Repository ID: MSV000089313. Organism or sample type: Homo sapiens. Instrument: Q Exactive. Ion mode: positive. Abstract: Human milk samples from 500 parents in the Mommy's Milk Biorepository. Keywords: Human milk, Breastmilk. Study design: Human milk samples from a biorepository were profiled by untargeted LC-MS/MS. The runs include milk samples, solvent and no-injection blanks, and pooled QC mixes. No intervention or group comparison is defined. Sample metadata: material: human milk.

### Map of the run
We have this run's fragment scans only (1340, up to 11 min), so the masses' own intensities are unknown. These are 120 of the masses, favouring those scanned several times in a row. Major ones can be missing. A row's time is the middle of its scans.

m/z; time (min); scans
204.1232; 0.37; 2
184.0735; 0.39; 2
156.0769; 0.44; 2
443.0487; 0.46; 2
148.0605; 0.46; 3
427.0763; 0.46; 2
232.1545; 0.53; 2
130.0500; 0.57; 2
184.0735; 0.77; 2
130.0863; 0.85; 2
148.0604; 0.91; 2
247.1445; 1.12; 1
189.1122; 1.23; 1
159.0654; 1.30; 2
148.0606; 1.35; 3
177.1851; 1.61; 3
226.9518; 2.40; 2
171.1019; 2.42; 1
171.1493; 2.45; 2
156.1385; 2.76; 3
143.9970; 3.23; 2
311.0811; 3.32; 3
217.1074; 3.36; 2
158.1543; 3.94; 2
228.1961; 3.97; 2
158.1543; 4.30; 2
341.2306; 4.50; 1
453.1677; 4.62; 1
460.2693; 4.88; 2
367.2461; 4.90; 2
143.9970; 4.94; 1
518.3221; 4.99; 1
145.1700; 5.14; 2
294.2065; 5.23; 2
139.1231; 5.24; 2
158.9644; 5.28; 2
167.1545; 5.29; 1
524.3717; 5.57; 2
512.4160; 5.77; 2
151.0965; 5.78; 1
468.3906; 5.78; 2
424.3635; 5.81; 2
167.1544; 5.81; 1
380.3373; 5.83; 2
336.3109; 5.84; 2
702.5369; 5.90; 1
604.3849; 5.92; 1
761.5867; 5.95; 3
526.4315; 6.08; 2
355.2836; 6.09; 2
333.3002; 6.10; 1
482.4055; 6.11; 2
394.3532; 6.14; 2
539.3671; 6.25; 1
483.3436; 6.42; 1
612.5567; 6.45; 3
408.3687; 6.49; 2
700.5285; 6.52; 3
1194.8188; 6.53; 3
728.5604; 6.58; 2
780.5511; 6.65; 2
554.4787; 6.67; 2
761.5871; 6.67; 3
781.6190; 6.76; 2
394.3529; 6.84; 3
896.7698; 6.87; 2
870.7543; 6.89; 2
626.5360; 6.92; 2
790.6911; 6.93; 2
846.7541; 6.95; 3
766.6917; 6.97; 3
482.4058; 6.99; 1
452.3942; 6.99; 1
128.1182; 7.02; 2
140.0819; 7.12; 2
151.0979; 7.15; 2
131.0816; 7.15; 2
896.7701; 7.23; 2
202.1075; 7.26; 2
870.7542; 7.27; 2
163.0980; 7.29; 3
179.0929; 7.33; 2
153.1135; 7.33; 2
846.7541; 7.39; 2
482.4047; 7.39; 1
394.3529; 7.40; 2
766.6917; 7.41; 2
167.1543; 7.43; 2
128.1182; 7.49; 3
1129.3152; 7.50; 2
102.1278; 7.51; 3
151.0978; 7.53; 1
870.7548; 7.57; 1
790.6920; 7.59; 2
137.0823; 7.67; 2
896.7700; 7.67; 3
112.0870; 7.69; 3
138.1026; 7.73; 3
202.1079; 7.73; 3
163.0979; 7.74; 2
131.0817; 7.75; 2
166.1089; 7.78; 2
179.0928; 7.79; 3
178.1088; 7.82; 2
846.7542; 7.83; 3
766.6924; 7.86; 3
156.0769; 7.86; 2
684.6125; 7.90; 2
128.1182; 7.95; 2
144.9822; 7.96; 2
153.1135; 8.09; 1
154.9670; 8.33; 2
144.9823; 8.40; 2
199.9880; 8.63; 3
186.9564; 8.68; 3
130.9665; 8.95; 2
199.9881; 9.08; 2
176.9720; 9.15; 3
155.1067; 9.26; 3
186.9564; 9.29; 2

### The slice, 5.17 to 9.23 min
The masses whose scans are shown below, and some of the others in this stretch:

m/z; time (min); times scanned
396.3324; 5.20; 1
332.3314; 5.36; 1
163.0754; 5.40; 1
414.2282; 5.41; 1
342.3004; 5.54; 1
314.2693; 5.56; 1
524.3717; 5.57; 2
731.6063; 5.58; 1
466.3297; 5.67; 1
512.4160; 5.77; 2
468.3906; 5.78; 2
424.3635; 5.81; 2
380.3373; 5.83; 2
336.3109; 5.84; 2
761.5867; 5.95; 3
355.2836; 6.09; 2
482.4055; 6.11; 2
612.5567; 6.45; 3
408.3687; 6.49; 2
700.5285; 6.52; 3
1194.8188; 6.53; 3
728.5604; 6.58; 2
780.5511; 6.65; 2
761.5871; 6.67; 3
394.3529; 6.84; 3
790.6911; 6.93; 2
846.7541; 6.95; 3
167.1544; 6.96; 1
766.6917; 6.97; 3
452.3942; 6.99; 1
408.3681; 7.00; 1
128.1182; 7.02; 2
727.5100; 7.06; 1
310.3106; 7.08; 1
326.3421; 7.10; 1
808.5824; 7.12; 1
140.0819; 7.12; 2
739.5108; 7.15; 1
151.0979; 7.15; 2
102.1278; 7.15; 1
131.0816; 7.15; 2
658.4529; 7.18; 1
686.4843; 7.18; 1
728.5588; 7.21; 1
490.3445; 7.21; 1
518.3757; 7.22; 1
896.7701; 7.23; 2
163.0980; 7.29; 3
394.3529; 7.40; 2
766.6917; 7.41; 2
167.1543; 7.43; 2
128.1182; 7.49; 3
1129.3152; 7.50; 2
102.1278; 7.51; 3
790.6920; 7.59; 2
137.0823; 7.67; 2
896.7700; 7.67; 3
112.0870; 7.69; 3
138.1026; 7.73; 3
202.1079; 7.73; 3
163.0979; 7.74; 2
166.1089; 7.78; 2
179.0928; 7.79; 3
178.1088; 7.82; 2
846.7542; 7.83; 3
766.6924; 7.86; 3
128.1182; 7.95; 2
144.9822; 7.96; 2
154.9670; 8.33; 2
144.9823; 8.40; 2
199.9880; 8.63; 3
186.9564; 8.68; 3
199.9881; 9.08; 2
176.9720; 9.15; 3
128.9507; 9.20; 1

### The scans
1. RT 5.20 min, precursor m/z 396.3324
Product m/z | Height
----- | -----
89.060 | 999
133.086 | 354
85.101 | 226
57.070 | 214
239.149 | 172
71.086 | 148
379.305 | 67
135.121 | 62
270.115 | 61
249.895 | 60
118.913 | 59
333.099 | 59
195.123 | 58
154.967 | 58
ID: Ion C20H46NO6+, likely [M+NH4]+ of C20H42O6; structure open. Likely class: Organooxygen compounds.
Structure candidates for C20H42O6 [M+NH4]+, most likely first: 2-[2-[2-[2-(2-decoxyethoxy)ethoxy]ethoxy]ethoxy]ethanol, CCCCCCCCCCOCCOCCOCCOCCOCCO: 0.52 | CCCCC(C)CCCCOCCOCCOCCOCCOCCO: 0.06 | CCCCCCC(C)CCOCCOCCOCCOCCOCCO: 0.05 | CC(C)CCCCCCCOCCOCCOCCOCCOCCO: 0.04 | CCCCCC(C)CCCOCCOCCOCCOCCOCCO: 0.04 | something else: 0.29
Peaks: 57.070: C4H9+ | 71.086: C5H11+ | 85.101: C6H13+ | 89.060: C4H9O2+ | 133.086: C6H13O3+ | 195.123: C8H19O5+ | 239.149: C10H23O6+ | 379.305: C20H43O6+ (loss of NH3)

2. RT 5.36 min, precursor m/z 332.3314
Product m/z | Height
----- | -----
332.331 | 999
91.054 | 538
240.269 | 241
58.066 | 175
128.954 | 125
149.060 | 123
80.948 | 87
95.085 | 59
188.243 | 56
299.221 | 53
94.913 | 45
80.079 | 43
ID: Benzyl-dimethyl-tetradecylammonium, CCCCCCCCCCCCCC[N+](C)(C)Cc1ccccc1 or a close isomer (C23H42N, [M]+). Likely class: Benzene and substituted derivatives.
Peaks: 58.066: C3H8N+ | 91.054: C7H7+ | 95.085: C7H11+ | 240.269: C16H34N+ (loss of C7H8) | 332.331: precursor

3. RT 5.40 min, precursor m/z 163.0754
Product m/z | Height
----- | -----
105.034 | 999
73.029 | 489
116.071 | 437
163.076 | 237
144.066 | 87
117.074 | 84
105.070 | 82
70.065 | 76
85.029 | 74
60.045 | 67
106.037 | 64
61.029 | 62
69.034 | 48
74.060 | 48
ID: The ion is C10H11O2+. Possibly formed in the source.
Peaks: 61.029: C2H5O2+ | 69.034: C4H5O+ (loss of C6H6O) | 73.029: C3H5O2+ (loss of C7H6) | 85.029: C4H5O2+ (loss of C6H6) | 105.034: C7H5O+ (loss of C3H6O) | 105.070: C8H9+ (loss of C2H2O2) | 163.076: precursor

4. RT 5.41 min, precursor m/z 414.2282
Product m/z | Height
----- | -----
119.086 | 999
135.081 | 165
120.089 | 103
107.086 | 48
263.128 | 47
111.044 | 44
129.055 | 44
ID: Ion C24H32NO5+, likely [M+NH4]+ of C24H28O5; structure open.
Peaks: 107.086: C8H11+ | 111.044: C6H7O2+ | 119.086: C9H11+ | 129.055: C6H9O3+ | 135.081: C9H11O+ | 263.128: C15H19O4+

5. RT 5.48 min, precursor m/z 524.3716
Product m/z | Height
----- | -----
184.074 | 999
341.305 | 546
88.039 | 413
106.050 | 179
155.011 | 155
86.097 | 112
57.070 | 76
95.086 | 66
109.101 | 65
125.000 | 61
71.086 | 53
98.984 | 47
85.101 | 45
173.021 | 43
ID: The ion is C26H55NO7P+. Likely class: Glycerophospholipids.
Peaks: 57.070: C4H9+ | 71.086: C5H11+ | 85.101: C6H13+ | 86.097: C5H12N+ | 88.039: C3H6NO2+ | 95.086: C7H11+ | 98.984: H4O4P+ | 106.050: C3H8NO3+ | 109.101: C8H13+ | 125.000: C2H6O4P+ | 155.011: C3H8O5P+ | 173.021: C3H10O6P+ | 184.074: C5H15NO4P+ | 341.305: C21H41O3+

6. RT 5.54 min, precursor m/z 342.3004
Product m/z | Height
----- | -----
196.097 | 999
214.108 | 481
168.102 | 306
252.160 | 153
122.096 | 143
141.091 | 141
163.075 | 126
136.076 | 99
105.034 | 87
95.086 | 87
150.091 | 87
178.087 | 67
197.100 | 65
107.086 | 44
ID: The ion is C20H40NO3+. A better scan would help confirm this. Much of the strong signal is not assigned to this ion.

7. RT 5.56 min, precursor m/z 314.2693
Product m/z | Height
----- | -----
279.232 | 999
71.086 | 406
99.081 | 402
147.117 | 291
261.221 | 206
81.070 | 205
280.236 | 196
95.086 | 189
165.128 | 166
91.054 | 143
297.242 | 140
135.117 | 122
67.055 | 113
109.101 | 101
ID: The ion is C18H36NO3+. Likely class: Fatty Acyls.
Peaks: 67.055: C5H7+ | 71.086: C5H11+ | 81.070: C6H9+ | 91.054: C7H7+ | 95.086: C7H11+ | 99.081: C6H11O+ | 109.101: C8H13+ | 135.117: C10H15+ | 147.117: C11H15+ | 165.128: C11H17O+ | 261.221: C18H29O+ (loss of 2 H2O + NH3) | 279.232: C18H31O2+ (loss of H2O + NH3) | 297.242: C18H33O3+ (loss of NH3)

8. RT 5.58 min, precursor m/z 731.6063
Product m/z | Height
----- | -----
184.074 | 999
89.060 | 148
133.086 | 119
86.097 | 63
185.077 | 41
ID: Fragments are those of a sphingomyelin. Mass fits SM 36:1;O2, C41H83N2O6P, as [M+H]+.
Peaks: 86.097: C5H12N+ | 184.074: C5H15NO4P+

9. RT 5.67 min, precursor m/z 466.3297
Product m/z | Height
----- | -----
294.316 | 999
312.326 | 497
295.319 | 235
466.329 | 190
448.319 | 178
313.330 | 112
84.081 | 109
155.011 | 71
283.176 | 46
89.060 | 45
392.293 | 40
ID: Ion C23H49NO6P+, likely [M+H]+ of C23H48NO6P; structure open. Likely class: Glycerophospholipids.
Peaks: 84.081: C5H10N+ | 155.011: C3H8O5P+ | 294.316: C20H40N+ | 312.326: C20H42NO+ | 392.293: C20H43NO4P+ (loss of C3H6O2) | 448.319: C23H47NO5P+ (loss of H2O) | 466.329: precursor

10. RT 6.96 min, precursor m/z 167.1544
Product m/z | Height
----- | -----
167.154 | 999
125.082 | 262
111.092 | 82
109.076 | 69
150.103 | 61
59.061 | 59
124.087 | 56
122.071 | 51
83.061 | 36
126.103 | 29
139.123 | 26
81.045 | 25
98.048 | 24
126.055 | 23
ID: Tentative composition C10H19N2+. This ion alone may not settle the call.

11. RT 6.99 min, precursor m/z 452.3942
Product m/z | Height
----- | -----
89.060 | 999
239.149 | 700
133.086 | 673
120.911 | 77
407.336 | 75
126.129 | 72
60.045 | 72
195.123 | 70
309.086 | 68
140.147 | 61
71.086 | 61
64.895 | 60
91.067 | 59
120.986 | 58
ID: [M+NH4]+ of C24H50O6; probably CCCCCCCCCCCCCCOCCOCCOCCOCCOCCO or a near isomer. Likely class: Organooxygen compounds.
Peaks: 71.086: C5H11+ | 195.123: C8H19O5+ | 239.149: C10H23O6+ | 407.336: C22H47O6+ (loss of C2H7N)

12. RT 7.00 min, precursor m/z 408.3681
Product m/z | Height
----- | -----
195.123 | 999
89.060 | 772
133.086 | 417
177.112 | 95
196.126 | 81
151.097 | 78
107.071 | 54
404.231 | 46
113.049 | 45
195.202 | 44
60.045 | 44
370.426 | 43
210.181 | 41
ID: [M+NH4]+ of C22H46O5; a weak lead is 2-[2-[2-(2-tetradecoxyethoxy)ethoxy]ethoxy]ethanol, CCCCCCCCCCCCCCOCCOCCOCCOCCO or something close to it. Likely class: Organooxygen compounds.
Peaks: 107.071: C4H11O3+ | 151.097: C6H15O4+ | 195.123: C8H19O5+

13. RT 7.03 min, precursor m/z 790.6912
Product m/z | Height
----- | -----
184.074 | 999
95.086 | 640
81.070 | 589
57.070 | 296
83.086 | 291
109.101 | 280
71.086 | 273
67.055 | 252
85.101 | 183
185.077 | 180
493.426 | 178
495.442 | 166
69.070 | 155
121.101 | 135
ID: Fragments with one fitting formula: 121.101 C9H13+, 109.101 C8H13+, 95.086 C7H11+, 85.101 C6H13+, 83.086 C6H11+, 81.070 C6H9+, 71.086 C5H11+, 69.070 C5H9+, 67.055 C5H7+, 57.070 C4H9+. No confident formula. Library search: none.

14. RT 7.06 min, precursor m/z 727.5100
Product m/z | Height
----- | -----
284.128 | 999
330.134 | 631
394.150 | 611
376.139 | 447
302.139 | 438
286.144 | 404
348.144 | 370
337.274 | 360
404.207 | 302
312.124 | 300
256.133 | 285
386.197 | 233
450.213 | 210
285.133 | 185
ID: No confident formula. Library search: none.

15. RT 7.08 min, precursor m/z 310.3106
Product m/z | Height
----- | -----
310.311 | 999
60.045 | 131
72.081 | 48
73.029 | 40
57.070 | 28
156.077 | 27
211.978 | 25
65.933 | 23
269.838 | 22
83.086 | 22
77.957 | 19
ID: Tentative composition C20H40NO+.
Peaks: 57.070: C4H9+ | 60.045: C2H6NO+ | 72.081: C4H10N+ | 83.086: C6H11+ | 310.311: precursor

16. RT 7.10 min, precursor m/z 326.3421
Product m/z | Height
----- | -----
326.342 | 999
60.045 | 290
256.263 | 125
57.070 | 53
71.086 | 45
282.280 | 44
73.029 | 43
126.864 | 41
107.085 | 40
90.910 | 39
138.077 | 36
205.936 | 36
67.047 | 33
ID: [M+H]+ of C21H43NO; probably amylamine-C16:0, CCCCCCCCCCCCCCCC(=O)NCCCCC or a near isomer.
Peaks: 57.070: C4H9+ | 60.045: C2H6NO+ | 71.086: C5H11+ | 107.085: C8H11+ | 256.263: C16H34NO+ (loss of C5H10) | 282.280: C18H36NO+ (loss of C3H8) | 326.342: precursor

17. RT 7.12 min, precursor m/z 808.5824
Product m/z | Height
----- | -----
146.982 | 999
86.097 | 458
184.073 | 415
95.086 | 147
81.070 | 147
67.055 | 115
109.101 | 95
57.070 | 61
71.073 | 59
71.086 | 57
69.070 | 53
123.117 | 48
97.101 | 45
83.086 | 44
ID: Tentative composition C44H84NNaO8P+.
Peaks: 57.070: C4H9+ | 67.055: C5H7+ | 69.070: C5H9+ | 71.086: C5H11+ | 81.070: C6H9+ | 83.086: C6H11+ | 86.097: C5H12N+ | 95.086: C7H11+ | 97.101: C7H13+ | 109.101: C8H13+ | 123.117: C9H15+ | 146.982: C2H5NaO4P+

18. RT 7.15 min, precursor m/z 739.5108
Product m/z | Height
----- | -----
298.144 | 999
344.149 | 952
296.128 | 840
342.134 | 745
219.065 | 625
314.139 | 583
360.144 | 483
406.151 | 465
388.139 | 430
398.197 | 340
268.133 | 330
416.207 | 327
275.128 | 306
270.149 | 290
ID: Candidate ion formulas, none certain: C40H71N2O10+, score 0.61. Assuming C40H71N2O10+: assigned product ions: 406.151 C20H24NO8+, 398.197 C23H28NO5+, 388.139 C20H22NO7+, 360.144 C19H22NO6+, 344.149 C19H22NO5+, 342.134 C19H20NO5+, 314.139 C18H20NO4+, 298.144 C18H20NO3+, 296.128 C18H18NO3+, 275.128 C16H19O4+, 270.149 C17H20NO2+, 268.133 C17H18NO2+, 219.065 C12H11O4+. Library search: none.

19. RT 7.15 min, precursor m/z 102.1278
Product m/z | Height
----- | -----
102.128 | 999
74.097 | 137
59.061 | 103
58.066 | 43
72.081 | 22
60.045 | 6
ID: [M+H]+ of C6H15N, probably Triethylamine, CCN(CC)CC. Likely class: Organonitrogen compounds.
Structure candidates for C6H15N [M+H]+, most likely first: Triethylamine, CCN(CC)CC: 0.81 | something else: 0.19
Peaks: 58.066: C3H8N+ (loss of C3H8) | 72.081: C4H10N+ (loss of C2H6) | 74.097: C4H12N+ (loss of C2H4) | 102.128: precursor

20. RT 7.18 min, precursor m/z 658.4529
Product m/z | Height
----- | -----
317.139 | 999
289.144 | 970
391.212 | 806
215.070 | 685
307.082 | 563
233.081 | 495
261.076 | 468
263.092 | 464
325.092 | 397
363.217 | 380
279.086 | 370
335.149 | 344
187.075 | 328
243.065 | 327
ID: Candidate ion formulas, none certain: C35H64NO10+, score 0.44. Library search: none.

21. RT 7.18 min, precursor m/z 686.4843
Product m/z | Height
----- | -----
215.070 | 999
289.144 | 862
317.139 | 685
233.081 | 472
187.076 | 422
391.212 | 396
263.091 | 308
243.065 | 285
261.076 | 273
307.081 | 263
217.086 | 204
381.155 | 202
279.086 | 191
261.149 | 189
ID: No confident formula. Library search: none.

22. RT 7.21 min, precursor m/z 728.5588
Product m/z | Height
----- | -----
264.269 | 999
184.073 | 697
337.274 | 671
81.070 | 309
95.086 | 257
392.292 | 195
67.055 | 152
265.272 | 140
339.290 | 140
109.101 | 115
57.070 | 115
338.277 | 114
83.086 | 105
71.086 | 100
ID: Ion C41H79NO7P+, likely [M+H]+ of C41H78NO7P; structure open. Likely class: Glycerophospholipids. A better scan would help confirm this.
Peaks: 57.070: C4H9+ | 67.055: C5H7+ | 71.086: C5H11+ | 81.070: C6H9+ | 83.086: C6H11+ | 95.086: C7H11+ | 109.101: C8H13+ | 184.073: C5H15NO4P+ | 264.269: C18H34N+ | 337.274: C21H37O3+ | 339.290: C21H39O3+ | 392.292: C20H43NO4P+

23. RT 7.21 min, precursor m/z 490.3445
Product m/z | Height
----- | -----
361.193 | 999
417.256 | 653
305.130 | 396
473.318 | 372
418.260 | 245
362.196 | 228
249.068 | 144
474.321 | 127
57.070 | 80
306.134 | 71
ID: Tentative composition C29H49NO3P+. Likely class: Benzene and substituted derivatives. A better scan would help confirm this.
Structure candidates for C29H45O3P [M+NH4]+, most likely first: bis(2,4-ditert-butylphenyl) methyl phosphite, COP(Oc1ccc(C(C)(C)C)cc1C(C)(C)C)Oc1ccc(C(C)(C)C)cc1C(C)(C)C: 0.29 | CC(C)(C)c1ccc(OP(C)(=O)Oc2ccc(C(C)(C)C)cc2C(C)(C)C)c(C(C)(C)C)c1: 0.08 | something else: 0.63
Peaks: 57.070: C4H9+ | 249.068: C13H14O3P+ | 305.130: C17H22O3P+ | 361.193: C21H30O3P+ | 417.256: C25H38O3P+ (loss of C4H11N) | 473.318: C29H46O3P+ (loss of NH3)

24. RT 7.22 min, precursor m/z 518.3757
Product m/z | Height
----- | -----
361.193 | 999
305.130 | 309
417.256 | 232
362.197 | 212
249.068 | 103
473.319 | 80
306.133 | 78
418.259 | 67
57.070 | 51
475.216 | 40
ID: Candidate ion formulas, none certain: C31H53NO3P+, score 0.09. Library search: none.

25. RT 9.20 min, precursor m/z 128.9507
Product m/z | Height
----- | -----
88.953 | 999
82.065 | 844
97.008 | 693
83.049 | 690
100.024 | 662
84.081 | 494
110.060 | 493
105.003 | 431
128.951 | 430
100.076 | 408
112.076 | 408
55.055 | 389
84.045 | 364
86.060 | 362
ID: No confident formula. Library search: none.

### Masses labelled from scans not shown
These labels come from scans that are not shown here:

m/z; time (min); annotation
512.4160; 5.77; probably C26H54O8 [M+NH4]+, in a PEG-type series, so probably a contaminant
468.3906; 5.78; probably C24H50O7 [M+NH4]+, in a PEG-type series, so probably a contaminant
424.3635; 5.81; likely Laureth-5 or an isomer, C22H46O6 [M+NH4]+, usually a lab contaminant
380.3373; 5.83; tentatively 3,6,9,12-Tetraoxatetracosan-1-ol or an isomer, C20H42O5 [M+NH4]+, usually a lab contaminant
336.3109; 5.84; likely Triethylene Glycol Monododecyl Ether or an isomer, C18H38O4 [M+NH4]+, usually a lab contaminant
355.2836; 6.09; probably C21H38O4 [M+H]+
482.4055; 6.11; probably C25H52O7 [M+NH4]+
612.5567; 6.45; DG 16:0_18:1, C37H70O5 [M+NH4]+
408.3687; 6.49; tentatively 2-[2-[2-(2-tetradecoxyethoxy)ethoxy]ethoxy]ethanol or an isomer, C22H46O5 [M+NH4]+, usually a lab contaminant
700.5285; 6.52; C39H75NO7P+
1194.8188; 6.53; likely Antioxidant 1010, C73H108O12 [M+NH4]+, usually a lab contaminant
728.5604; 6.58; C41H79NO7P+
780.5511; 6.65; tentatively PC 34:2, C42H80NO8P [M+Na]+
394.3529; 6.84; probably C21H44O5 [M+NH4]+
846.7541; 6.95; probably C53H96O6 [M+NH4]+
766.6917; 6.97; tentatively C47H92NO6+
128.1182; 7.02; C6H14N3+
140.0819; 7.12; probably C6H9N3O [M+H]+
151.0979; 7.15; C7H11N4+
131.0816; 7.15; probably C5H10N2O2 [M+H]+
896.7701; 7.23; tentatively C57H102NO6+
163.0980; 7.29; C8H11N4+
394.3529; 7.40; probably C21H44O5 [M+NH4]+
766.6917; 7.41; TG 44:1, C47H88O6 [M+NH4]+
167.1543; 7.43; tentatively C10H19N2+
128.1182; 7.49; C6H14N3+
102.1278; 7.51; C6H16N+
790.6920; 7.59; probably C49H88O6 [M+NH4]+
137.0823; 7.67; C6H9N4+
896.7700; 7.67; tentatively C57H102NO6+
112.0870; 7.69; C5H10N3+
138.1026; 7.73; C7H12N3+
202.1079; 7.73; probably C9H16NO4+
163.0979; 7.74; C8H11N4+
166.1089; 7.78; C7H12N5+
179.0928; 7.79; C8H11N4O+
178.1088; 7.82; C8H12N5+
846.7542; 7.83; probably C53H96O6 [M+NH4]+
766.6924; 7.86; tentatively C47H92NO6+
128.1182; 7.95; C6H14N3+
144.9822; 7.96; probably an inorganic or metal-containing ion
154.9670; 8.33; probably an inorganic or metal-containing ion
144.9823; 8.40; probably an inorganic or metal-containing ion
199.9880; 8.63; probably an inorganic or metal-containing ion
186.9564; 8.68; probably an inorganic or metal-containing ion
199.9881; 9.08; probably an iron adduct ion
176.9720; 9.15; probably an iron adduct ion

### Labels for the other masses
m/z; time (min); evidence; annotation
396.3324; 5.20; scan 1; probably C20H42O6 [M+NH4]+
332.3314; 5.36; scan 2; Benzyl-dimethyl-tetradecylammonium or an isomer, C23H42N [M]+, usually a lab contaminant
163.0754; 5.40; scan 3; C10H11O2+
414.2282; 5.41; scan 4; probably C24H28O5 [M+NH4]+
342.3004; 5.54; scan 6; probably C20H40NO3+ (the spectrum may be mixed)
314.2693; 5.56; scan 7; C18H36NO3+
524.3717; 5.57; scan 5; C26H55NO7P+
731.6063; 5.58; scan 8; SM 36:1;O2, C41H83N2O6P [M+H]+
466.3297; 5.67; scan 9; probably C23H48NO6P [M+H]+
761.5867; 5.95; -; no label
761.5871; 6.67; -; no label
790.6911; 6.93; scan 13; no label
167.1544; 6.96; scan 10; tentatively C10H19N2+
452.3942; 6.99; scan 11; likely CCCCCCCCCCCCCCOCCOCCOCCOCCOCCO or an isomer, C24H50O6 [M+NH4]+, usually a lab contaminant
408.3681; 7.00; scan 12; tentatively 2-[2-[2-(2-tetradecoxyethoxy)ethoxy]ethoxy]ethanol or an isomer, C22H46O5 [M+NH4]+, usually a lab contaminant
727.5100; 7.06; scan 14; no label
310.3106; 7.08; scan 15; tentatively C20H40NO+
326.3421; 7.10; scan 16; likely amylamine-C16:0 or an isomer, C21H43NO [M+H]+, usually a lab contaminant
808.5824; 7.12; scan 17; tentatively C44H84NNaO8P+
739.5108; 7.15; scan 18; no label
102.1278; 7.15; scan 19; likely Triethylamine, C6H15N [M+H]+, usually a lab contaminant
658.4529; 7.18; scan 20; no label
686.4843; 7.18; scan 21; no label
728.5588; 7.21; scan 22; probably C41H78NO7P [M+H]+
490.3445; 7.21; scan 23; tentatively C29H49NO3P+
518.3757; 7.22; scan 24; no label
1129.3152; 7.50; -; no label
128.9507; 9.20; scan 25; no label